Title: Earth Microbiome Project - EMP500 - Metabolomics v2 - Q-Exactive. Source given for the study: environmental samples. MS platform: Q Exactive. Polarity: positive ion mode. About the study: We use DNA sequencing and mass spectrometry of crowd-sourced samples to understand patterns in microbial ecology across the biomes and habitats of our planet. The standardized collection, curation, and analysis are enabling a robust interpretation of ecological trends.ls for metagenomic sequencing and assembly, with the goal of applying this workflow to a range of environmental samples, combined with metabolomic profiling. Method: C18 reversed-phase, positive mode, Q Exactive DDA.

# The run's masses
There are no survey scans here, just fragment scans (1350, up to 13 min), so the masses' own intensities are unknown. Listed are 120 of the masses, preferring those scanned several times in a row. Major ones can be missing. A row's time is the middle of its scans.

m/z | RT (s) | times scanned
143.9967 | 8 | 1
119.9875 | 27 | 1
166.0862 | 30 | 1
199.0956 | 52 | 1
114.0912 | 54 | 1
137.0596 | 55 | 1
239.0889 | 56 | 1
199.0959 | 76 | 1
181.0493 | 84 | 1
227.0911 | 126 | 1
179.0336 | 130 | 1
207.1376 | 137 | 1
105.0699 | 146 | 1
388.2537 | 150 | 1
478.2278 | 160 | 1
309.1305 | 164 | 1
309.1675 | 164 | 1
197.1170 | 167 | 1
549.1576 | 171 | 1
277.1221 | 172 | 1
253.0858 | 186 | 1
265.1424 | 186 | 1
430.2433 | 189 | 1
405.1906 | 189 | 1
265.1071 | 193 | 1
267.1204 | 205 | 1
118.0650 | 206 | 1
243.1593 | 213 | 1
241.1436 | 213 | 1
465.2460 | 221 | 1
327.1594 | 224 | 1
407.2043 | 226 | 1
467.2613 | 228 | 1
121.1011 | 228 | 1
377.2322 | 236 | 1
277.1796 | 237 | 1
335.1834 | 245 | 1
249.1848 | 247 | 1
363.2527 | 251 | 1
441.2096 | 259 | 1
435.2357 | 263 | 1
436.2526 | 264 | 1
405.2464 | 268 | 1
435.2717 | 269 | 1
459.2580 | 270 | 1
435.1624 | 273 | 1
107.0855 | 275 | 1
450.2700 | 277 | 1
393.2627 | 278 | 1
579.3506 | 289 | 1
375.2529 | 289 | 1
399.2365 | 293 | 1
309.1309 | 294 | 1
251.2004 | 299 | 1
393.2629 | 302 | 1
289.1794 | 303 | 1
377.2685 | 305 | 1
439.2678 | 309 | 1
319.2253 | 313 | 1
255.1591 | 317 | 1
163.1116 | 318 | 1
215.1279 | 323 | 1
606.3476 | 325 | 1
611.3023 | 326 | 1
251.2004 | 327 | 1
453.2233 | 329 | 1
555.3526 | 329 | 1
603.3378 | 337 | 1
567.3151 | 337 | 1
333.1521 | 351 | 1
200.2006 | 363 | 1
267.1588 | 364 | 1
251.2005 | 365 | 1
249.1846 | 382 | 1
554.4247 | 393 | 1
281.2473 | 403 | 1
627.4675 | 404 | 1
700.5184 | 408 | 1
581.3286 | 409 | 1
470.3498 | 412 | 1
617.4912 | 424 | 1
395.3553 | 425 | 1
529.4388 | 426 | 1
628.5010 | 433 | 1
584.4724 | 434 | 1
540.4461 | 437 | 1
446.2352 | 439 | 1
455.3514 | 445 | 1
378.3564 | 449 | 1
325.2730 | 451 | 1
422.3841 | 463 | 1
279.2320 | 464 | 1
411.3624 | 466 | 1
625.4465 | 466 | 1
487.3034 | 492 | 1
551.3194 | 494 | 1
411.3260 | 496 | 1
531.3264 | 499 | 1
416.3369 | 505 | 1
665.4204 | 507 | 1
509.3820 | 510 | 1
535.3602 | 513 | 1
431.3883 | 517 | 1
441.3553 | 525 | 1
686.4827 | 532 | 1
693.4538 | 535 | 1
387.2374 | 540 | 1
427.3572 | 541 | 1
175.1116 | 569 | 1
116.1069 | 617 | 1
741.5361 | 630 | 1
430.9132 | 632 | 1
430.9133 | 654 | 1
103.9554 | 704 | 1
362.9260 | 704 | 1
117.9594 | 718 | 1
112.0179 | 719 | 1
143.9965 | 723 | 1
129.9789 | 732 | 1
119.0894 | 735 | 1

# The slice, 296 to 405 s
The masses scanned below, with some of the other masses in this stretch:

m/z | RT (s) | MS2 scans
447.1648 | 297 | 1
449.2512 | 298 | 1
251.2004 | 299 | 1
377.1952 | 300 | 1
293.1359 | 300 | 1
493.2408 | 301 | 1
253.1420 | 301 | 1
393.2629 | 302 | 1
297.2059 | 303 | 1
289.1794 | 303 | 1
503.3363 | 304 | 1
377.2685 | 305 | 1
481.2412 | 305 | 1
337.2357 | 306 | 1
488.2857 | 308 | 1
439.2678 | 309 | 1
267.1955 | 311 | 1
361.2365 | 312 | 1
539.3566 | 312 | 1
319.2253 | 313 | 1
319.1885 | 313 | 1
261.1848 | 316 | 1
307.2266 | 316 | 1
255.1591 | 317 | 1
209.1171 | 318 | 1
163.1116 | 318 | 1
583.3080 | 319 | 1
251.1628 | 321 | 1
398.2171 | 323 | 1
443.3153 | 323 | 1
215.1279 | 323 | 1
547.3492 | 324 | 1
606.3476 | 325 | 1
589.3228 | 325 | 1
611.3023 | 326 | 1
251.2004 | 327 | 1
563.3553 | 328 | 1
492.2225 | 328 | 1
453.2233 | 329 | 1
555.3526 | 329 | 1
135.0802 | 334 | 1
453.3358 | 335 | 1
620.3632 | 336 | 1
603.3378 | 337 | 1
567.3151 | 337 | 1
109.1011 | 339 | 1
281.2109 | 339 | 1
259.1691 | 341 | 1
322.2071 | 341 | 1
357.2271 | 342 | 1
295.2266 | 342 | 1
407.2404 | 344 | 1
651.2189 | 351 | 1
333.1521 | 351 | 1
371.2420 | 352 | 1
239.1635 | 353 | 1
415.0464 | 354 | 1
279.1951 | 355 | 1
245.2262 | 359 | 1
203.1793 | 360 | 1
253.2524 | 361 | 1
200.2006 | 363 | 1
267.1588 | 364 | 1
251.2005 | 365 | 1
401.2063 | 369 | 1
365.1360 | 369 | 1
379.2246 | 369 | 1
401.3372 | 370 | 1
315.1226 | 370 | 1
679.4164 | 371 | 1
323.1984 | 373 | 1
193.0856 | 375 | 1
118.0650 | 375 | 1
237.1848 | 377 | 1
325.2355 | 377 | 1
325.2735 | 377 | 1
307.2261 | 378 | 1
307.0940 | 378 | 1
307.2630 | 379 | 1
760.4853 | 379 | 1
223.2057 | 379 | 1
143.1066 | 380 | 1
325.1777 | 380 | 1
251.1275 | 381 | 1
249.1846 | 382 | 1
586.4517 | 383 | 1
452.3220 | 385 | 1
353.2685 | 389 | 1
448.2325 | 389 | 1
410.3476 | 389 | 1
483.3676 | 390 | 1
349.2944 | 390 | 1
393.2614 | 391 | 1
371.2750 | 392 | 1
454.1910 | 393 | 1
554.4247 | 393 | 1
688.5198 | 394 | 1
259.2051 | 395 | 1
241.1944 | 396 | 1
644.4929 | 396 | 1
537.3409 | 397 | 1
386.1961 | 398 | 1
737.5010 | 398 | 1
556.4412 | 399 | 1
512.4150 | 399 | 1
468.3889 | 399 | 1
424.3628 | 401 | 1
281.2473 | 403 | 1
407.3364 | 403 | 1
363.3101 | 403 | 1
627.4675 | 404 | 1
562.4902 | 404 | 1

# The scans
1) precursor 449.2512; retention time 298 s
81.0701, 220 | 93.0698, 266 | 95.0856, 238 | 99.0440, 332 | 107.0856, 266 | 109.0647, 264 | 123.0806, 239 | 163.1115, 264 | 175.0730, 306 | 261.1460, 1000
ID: Low-mass fragments fit 163.1115 C11H15O+, 109.0647 C7H9O+, 107.0856 C8H11+, 99.0440 C5H7O2+, 93.0698 C7H9+.

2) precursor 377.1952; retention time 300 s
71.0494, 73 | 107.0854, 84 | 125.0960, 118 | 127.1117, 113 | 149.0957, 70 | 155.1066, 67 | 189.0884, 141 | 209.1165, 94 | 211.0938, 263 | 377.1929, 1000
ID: Low-mass fragments fit 149.0957 C10H13O+, 127.1117 C8H15O+, 125.0960 C8H13O+, 107.0854 C8H11+, 71.0494 C4H7O+.

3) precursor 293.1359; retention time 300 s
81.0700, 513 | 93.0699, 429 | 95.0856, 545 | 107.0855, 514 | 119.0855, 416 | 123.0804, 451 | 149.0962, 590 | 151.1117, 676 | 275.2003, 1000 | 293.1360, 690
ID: Likely formula C14H22O5 ([M+Na]+, ion C14H22NaO5+). This scan alone may not settle the call. Confidence 0.82.

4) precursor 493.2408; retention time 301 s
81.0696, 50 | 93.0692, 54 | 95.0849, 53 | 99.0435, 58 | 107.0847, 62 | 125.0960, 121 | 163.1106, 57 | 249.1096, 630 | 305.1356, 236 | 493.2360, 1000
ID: Low-mass fragments fit 125.0960 C8H13O+, 99.0435 C5H7O2+, 95.0849 C7H11+, 81.0696 C6H9+.

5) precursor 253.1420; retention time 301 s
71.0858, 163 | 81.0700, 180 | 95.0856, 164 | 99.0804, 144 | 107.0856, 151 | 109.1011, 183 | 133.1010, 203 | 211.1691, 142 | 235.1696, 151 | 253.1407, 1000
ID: Fragment formulas: 133.1010 C10H13+, 109.1011 C8H13+, 107.0856 C8H11+, 95.0856 C7H11+, 81.0700 C6H9+, 71.0858 C5H11+. Tentative composition C12H22NaO4+. Confidence 0.78.

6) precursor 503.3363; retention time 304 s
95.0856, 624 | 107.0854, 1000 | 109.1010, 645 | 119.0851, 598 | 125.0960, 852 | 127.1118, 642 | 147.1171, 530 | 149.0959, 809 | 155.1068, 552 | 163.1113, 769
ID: The ion is C30H47O6+. This scan alone may not settle the call. Confidence 0.97.

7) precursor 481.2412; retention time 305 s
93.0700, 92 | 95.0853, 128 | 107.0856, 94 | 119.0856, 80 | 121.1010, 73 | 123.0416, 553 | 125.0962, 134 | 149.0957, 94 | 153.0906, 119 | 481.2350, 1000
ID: Low-mass fragments fit 149.0957 C10H13O+, 125.0962 C8H13O+, 107.0856 C8H11+, 95.0853 C7H11+, 93.0700 C7H9+. Ranked ion formulas (unconfirmed): C23H38NaO9+ 0.12.

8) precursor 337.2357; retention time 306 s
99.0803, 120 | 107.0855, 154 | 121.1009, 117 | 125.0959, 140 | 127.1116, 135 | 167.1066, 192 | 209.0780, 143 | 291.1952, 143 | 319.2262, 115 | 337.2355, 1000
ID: Neutral losses: H2O to 319.2262. Tentative composition C20H33O4+. This scan alone may not settle the call. Confidence 0.60.

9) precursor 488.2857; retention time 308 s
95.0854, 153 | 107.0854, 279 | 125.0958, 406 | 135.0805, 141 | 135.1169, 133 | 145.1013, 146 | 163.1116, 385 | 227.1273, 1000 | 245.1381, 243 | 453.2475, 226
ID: Neutral losses: H2O + NH3 to 453.2475. Tentative composition C24H42NO9+. This ion alone may not settle the call. Confidence 0.68.

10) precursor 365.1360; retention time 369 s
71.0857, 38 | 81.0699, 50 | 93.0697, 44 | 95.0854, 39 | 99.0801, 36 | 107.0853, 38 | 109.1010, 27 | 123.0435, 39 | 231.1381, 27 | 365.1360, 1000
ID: Fragment formulas: 123.0435 C7H7O2+, 93.0697 C7H9+, 81.0699 C6H9+. Tentative composition C17H26KO6+. Confidence 0.57.

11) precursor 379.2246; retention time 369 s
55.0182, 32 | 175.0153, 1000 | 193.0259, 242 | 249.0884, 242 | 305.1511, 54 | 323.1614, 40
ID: Ranked ion formulas (unconfirmed): C18H36O6P+ 0.31.

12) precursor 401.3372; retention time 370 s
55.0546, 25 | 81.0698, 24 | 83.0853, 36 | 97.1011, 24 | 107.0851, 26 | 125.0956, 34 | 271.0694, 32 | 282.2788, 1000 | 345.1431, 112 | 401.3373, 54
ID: [M+H]+ of C22H44N2O4; a weak lead is CCCCCCCCCCCCCCCC(=O)NCCN(CCO)CC(=O)O or something close to it. Confidence 0.51. Class: Carboxylic acids and derivatives.

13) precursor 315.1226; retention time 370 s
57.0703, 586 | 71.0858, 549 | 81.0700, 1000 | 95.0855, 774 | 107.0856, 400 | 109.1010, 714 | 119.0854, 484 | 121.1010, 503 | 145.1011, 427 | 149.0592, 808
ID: Tentative composition C18H19O5+. This scan alone may not settle the call. Confidence 0.73.

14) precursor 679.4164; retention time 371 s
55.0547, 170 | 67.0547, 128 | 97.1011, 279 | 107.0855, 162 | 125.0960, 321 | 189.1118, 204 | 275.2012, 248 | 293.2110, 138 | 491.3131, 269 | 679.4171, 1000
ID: Low-mass fragments fit 125.0960 C8H13O+, 107.0855 C8H11+, 97.1011 C7H13+, 55.0547 C4H7+.

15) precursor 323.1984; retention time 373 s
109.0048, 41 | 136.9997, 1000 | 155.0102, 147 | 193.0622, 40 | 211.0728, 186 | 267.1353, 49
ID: Likely butyl 3-dibutoxyphosphorylpropanoate, CCCCOC(=O)CCP(=O)(OCCCC)OCCCC (C15H31O5P, [M+H]+). Confidence 0.73. Class: Organic phosphonic acids and derivatives.
Candidates for C15H31O5P [M+H]+, with the chance of each:
butyl 3-dibutoxyphosphorylpropanoate, CCCCOC(=O)CCP(=O)(OCCCC)OCCCC 73%
none of these 27%

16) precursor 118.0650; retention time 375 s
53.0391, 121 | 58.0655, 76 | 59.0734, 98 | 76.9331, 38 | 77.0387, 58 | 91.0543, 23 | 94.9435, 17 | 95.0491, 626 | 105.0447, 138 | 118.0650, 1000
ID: Fragment formulas: 77.0387 C6H5+, 53.0391 C4H5+. Tentative composition C8H8N+.

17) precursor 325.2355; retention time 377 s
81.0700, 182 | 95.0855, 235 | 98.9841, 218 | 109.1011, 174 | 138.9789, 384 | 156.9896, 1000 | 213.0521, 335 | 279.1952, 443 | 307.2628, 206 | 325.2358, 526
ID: Assigned product ions: 95.0855 C7H11+, 81.0700 C6H9+. Tentative composition C17H34NaO4+.

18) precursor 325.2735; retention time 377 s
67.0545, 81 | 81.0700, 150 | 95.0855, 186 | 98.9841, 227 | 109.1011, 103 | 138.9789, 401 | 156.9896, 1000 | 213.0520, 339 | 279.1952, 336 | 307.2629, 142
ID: Neutral losses: H2O to 307.2629. Assigned product ions: 95.0855 C7H11+, 81.0700 C6H9+. Likely formula C20H36O3 ([M+H]+, ion C20H37O3+). Much of the strong signal is not assigned to this ion.

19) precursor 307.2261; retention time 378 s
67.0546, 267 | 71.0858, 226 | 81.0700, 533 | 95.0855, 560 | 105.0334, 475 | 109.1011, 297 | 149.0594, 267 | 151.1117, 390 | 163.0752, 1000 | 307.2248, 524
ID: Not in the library, but it fragments like FA 18:3 methyl ester offset by +13.9793 = +O -H2. Ion C19H31O3+, neutral C19H30O3. The link is tentative.

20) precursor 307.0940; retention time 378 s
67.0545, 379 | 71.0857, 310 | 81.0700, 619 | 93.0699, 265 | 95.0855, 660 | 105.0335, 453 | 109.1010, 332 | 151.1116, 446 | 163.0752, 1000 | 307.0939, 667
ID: Fragments: 163.0752 C10H11O2+, 105.0335 C7H5O+, 95.0855 C7H11+, 81.0700 C6H9+, 71.0857 C5H11+, 67.0545 C5H7+. Likely formula C17H16O4 ([M+Na]+, ion C17H16NaO4+). Confidence 0.86.
Candidates for C17H16O4 [M+Na]+, with the chance of each:
CC(COC(=O)c1ccccc1)OC(=O)c1ccccc1 47%
3-benzoyloxypropyl benzoate, O=C(OCCCOC(=O)c1ccccc1)c1ccccc1 14%
none of these 39%

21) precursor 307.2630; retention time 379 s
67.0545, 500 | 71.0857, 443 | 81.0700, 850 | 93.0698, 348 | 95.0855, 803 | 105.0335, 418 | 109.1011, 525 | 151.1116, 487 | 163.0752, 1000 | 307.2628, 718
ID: Appears at about the same time as scan 18, and together they fit one molecule, C20H36O3, as [M+H]+ there and [M+H-H2O]+ here. That would make the ion C20H35O2+.

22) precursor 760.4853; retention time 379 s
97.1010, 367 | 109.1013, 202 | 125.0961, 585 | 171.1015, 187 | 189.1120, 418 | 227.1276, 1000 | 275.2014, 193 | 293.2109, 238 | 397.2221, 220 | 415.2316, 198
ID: Assigned ions: 227.1276 C12H19O4+, 125.0961 C8H13O+. Likely formula C39H66O13 ([M+NH4]+, ion C39H70NO13+). Confidence 0.85.

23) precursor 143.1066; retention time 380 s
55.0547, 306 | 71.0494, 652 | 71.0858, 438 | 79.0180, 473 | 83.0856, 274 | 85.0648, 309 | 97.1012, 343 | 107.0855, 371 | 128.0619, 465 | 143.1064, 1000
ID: Neutral losses: 2 H2O to 107.0855, CH2O2 to 97.1012, C2H4O2 to 83.0856. Likely formula C8H14O2 ([M+H]+, ion C8H15O2+). Confidence 0.81.

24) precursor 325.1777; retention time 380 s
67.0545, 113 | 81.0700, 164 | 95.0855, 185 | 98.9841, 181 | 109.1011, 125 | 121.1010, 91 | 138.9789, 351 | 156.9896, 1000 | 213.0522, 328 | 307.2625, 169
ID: Likely metal adduct ion. Confidence 0.69.

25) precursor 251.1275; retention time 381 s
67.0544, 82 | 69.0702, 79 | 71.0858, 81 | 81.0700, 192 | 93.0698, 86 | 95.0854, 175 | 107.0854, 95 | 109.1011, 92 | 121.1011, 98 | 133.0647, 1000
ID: Peaks explained: 133.0647 C9H9O+, 95.0854 C7H11+, 81.0700 C6H9+. Likely formula C14H18O4 ([M+H]+, ion C14H19O4+). Confidence 0.70.

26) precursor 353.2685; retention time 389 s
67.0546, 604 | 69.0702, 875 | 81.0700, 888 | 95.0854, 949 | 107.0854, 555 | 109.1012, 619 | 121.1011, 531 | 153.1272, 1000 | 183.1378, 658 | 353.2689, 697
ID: Assigned ions: 153.1272 C10H17O+, 95.0854 C7H11+. A weak lead: MG 18:2;O, C21H38O5, [M+H-H2O]+. Confidence 0.53.

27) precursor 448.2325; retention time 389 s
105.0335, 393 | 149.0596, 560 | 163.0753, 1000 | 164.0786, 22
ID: Assigned product ions: 163.0753 C10H11O2+, 149.0596 C9H9O2+. Likely formula C24H30O7 ([M+NH4]+, ion C24H34NO7+). Confidence 0.80. Class: Benzene and substituted derivatives.

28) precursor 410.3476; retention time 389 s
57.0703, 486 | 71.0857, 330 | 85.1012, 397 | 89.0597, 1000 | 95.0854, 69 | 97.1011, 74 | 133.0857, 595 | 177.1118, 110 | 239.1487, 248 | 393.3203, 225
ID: Neutral losses: NH3 to 393.3203. Peaks explained: 85.1012 C6H13+, 71.0857 C5H11+, 57.0703 C4H9+. [M+NH4]+ of C21H44O6; a weak lead is 2-[2-[2-[2-(2-undecoxyethoxy)ethoxy]ethoxy]ethoxy]ethanol, CCCCCCCCCCCOCCOCCOCCOCCOCCO or something close to it. Confidence 0.56. Class: Organooxygen compounds.

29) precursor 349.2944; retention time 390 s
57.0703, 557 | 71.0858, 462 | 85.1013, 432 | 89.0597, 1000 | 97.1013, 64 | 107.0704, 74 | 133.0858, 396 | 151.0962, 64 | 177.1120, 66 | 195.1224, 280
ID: Fragments: 195.1224 C8H19O5+, 151.0962 C6H15O4+, 107.0704 C4H11O3+, 85.1013 C6H13+, 71.0858 C5H11+, 57.0703 C4H9+. Likely 2-[2-[2-(2-undecoxyethoxy)ethoxy]ethoxy]ethanol, CCCCCCCCCCCOCCOCCOCCOCCO or a close isomer (C19H40O5, [M+H]+). Confidence 0.72. Class: Organooxygen compounds.

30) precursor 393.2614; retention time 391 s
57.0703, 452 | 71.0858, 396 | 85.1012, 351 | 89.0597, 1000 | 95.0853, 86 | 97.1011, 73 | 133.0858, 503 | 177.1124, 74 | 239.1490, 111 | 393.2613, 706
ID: Fragments: 97.1011 C7H13+, 95.0853 C7H11+, 85.1012 C6H13+, 71.0858 C5H11+, 57.0703 C4H9+. Likely formula C21H38O5 ([M+Na]+, ion C21H38NaO5+). Confidence 0.75.

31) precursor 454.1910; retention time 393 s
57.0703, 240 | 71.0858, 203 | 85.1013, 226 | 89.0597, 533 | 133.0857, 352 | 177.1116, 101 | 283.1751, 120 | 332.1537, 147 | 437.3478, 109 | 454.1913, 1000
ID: Low-mass fragments fit 133.0857 C6H13O3+, 89.0597 C4H9O2+, 85.1013 C6H13+, 71.0858 C5H11+, 57.0703 C4H9+. Possible markers: 133.0857 (polyethylene glycol unit), 89.0597 (polyethylene glycol unit). Ranked ion formulas (unconfirmed): C18H32NO12+ 0.81.

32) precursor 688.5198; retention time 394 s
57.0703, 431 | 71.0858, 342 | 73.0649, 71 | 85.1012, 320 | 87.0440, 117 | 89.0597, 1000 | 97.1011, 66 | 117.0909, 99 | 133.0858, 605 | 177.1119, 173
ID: Peaks explained: 133.0858 C6H13O3+, 89.0597 C4H9O2+, 57.0703 C4H9+. [M+NH4]+ of C34H70O12; a weak lead is CCCCCCCCCCCCOCCOCCOCCOCCOCCOCCOCCOCCOCCOCCOCCO or something close to it. Confidence 0.57. Class: Organooxygen compounds.

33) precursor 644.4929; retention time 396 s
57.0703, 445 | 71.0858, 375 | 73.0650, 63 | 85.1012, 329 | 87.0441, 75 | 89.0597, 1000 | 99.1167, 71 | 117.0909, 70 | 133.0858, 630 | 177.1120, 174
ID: Fragments: 177.1120 C8H17O4+, 133.0858 C6H13O3+, 89.0597 C4H9O2+, 85.1012 C6H13+, 71.0858 C5H11+, 57.0703 C4H9+. [M+NH4]+ of C32H66O11; a weak lead is CCCCCCCCCCCCOCCOCCOCCOCCOCCOCCOCCOCCOCCOCCO or something close to it. Confidence 0.54. Class: Organooxygen compounds.

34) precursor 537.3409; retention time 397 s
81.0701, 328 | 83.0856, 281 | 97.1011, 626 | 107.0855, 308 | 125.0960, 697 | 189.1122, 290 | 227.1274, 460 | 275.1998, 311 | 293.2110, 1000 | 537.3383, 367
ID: Low-mass fragments fit 125.0960 C8H13O+, 107.0855 C8H11+, 97.1011 C7H13+, 83.0856 C6H11+, 81.0701 C6H9+. Ranked ion formulas (unconfirmed): C30H49O8+ 0.49.

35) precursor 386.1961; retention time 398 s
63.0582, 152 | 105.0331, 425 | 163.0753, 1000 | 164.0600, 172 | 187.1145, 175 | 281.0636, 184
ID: Fragments: 163.0753 C10H11O2+, 105.0331 C7H5O+. Tentative composition C22H28NO5+. Confidence 0.74.

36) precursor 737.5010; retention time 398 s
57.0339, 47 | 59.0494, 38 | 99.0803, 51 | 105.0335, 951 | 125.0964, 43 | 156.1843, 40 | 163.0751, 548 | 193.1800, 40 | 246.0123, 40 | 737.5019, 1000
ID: Likely formula C36H74O13 ([M+Na]+, ion C36H74NaO13+). Confidence 0.80. Class: Organooxygen compounds. This ion alone may not settle the call.

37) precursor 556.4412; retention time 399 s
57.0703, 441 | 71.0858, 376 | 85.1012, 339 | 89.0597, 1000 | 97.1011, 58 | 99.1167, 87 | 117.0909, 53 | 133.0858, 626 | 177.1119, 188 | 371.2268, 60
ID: Assigned ions: 133.0858 C6H13O3+, 89.0597 C4H9O2+. Likely Octaethylene glycol monododecyl ether, CCCCCCCCCCCCOCCOCCOCCOCCOCCOCCOCCOCCO or a close isomer (C28H58O9, [M+NH4]+). Confidence 0.74. Class: Organooxygen compounds.

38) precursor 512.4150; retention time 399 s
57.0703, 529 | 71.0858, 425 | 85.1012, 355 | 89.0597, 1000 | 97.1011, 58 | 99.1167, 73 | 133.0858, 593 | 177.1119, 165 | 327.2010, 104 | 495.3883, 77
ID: Assigned product ions: 177.1119 C8H17O4+, 133.0858 C6H13O3+, 89.0597 C4H9O2+, 85.1012 C6H13+, 71.0858 C5H11+, 57.0703 C4H9+. [M+NH4]+ of C26H54O8; a weak lead is Dodecylheptaglycol, CCCCCCCCCCCCOCCOCCOCCOCCOCCOCCOCCO or something close to it. Confidence 0.54. Class: Organooxygen compounds.

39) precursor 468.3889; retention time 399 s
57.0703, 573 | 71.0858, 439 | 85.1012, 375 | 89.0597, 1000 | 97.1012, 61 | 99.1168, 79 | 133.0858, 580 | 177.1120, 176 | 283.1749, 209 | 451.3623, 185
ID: Neutral losses: NH3 to 451.3623. Fragment formulas: 283.1749 C12H27O7+, 85.1012 C6H13+, 71.0858 C5H11+, 57.0703 C4H9+. [M+NH4]+ of C24H50O7; a weak lead is Hexaethylene glycol monododecyl ether, CCCCCCCCCCCCOCCOCCOCCOCCOCCOCCO or something close to it. Confidence 0.57. Class: Organooxygen compounds.

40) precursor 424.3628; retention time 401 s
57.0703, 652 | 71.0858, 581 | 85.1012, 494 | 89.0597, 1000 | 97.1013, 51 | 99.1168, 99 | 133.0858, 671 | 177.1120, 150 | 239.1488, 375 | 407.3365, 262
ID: Neutral losses: NH3 to 407.3365. Assigned product ions: 85.1012 C6H13+, 71.0858 C5H11+, 57.0703 C4H9+. [M+NH4]+ of C22H46O6; a weak lead is Laureth-5, CCCCCCCCCCCCOCCOCCOCCOCCOCCO or something close to it. Confidence 0.69. Class: Organooxygen compounds.

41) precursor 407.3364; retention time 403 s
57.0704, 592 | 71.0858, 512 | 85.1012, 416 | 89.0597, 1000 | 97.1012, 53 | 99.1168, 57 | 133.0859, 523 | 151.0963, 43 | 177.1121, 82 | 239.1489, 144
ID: Elutes with scan 40, and the two masses fit one molecule, C22H46O6, as [M+NH4]+ there and [M+H]+ here. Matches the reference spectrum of Laureth-5. Formula C22H46O6, ion [M+H]+, structure CCCCCCCCCCCCOCCOCCOCCOCCOCCO. Chain isomers are possible. Compound class: Organooxygen compounds.

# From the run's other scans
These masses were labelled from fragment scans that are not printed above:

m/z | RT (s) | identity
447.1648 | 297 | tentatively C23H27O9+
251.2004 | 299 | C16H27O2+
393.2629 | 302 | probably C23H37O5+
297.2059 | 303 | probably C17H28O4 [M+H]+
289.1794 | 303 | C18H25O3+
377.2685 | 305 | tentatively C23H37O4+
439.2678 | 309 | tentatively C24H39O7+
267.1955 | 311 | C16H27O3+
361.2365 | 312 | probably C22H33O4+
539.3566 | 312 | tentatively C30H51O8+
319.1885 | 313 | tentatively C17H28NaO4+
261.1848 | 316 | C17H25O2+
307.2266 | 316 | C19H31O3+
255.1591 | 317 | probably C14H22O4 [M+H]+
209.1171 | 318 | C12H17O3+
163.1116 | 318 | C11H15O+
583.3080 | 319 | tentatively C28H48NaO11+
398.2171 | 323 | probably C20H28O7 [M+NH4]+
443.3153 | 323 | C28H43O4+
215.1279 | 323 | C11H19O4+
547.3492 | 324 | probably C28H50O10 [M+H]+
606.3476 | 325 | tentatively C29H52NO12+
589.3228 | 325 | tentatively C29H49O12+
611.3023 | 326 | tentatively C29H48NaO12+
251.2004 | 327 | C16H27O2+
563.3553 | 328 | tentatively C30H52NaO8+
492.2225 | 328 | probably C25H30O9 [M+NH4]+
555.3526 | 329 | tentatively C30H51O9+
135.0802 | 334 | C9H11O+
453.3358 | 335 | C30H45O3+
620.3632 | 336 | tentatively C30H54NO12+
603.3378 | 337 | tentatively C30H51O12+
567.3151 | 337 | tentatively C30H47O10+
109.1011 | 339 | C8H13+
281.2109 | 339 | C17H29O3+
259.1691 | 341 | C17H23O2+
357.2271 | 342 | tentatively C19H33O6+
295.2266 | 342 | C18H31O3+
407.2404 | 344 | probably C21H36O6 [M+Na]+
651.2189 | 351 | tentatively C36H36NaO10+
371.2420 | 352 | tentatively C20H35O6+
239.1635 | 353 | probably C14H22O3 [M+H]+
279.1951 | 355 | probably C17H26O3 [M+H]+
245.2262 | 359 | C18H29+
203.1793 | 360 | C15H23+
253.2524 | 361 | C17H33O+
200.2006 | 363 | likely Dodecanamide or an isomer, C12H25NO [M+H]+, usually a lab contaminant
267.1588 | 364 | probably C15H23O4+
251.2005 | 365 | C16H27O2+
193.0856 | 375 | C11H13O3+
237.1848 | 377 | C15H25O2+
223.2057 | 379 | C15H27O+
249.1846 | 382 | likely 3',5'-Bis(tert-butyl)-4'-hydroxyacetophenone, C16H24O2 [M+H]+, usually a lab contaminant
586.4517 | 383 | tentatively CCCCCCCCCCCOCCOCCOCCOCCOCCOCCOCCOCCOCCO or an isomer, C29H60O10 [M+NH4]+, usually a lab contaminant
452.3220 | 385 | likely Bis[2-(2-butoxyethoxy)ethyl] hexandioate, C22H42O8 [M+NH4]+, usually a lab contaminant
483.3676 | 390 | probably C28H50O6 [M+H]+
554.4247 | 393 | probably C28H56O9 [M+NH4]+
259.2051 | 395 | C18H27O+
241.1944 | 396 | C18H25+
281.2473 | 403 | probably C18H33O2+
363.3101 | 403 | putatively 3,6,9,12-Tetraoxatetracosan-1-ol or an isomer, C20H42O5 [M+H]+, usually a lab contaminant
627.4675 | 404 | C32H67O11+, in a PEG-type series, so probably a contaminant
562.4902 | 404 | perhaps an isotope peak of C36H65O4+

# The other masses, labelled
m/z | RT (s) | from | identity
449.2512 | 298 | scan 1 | not assigned
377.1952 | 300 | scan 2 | not assigned
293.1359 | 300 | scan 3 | probably C14H22O5 [M+Na]+
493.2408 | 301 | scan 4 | not assigned
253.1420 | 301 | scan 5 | tentatively C12H22NaO4+
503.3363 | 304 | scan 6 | probably C30H47O6+
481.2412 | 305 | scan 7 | not assigned
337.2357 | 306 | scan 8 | tentatively C20H33O4+
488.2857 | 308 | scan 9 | tentatively C24H42NO9+
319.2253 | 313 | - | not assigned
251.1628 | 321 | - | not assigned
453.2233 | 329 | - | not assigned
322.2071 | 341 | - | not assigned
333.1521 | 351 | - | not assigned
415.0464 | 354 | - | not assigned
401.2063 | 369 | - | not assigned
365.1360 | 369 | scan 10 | tentatively C17H26KO6+
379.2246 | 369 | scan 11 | not assigned
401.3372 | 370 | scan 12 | tentatively CCCCCCCCCCCCCCCC(=O)NCCN(CCO)CC(=O)O or an isomer, C22H44N2O4 [M+H]+, usually a lab contaminant
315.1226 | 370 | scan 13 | tentatively C18H19O5+
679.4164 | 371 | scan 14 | not assigned
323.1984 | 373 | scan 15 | likely butyl 3-dibutoxyphosphorylpropanoate, C15H31O5P [M+H]+, usually a lab contaminant
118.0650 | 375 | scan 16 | tentatively C8H8N+
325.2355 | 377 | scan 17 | tentatively C17H34NaO4+
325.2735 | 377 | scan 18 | probably C20H36O3 [M+H]+ (the spectrum may be mixed)
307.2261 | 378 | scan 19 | C19H31O3+
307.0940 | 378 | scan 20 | probably C17H16O4 [M+Na]+
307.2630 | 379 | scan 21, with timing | probably [M+H-H2O]+ of the molecule that gives 325.2735 (C20H36O3)
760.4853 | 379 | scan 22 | probably C39H66O13 [M+NH4]+
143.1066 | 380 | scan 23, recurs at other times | probably C8H14O2 [M+H]+ (perhaps background, or a peak's tail)
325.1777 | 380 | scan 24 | probably a metal adduct ion
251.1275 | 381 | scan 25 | probably C14H18O4 [M+H]+
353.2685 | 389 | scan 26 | tentatively MG 18:2;O, C21H38O5 [M+H-H2O]+
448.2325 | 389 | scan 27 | probably C24H30O7 [M+NH4]+
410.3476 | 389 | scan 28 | tentatively 2-[2-[2-[2-(2-undecoxyethoxy)ethoxy]ethoxy]ethoxy]ethanol or an isomer, C21H44O6 [M+NH4]+, usually a lab contaminant
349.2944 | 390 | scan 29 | likely 2-[2-[2-(2-undecoxyethoxy)ethoxy]ethoxy]ethanol or an isomer, C19H40O5 [M+H]+, usually a lab contaminant
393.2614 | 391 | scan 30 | probably C21H38O5 [M+Na]+
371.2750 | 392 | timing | probably [M+Na]+ of the molecule that gives 349.2944 (C19H40O5), usually a lab contaminant
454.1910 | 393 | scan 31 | not assigned
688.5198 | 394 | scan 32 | tentatively CCCCCCCCCCCCOCCOCCOCCOCCOCCOCCOCCOCCOCCOCCOCCO or an isomer, C34H70O12 [M+NH4]+, usually a lab contaminant
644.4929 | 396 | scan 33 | tentatively CCCCCCCCCCCCOCCOCCOCCOCCOCCOCCOCCOCCOCCOCCO or an isomer, C32H66O11 [M+NH4]+, usually a lab contaminant
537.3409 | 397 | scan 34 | not assigned
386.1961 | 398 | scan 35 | tentatively C22H28NO5+
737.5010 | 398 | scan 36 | probably C36H74O13 [M+Na]+
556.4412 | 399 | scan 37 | likely Octaethylene glycol monododecyl ether or an isomer, C28H58O9 [M+NH4]+, usually a lab contaminant
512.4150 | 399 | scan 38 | tentatively Dodecylheptaglycol or an isomer, C26H54O8 [M+NH4]+, usually a lab contaminant
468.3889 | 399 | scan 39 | tentatively Hexaethylene glycol monododecyl ether or an isomer, C24H50O7 [M+NH4]+, usually a lab contaminant
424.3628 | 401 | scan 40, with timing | probably [M+NH4]+ of the molecule that gives 407.3364 (putatively Laureth-5 or an isomer), usually a lab contaminant
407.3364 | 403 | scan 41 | putatively Laureth-5 or an isomer, C22H46O6 [M+H]+, usually a lab contaminant

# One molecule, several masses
- At 377 s, 2 masses probably come from one molecule, C20H36O3: 325.2735 [M+H]+ and 307.2630 [M+H-H2O]+.
- At 390 s, 2 masses probably come from one molecule, likely 2-[2-[2-(2-undecoxyethoxy)ethoxy]ethoxy]ethanol or an isomer (C19H40O5), usually a lab contaminant: 349.2944 [M+H]+ and 371.2750 [M+Na]+.
- At 403 s, 2 masses probably come from one molecule, putatively Laureth-5 or an isomer (C22H46O6), usually a lab contaminant: 407.3364 [M+H]+ and 424.3628 [M+NH4]+.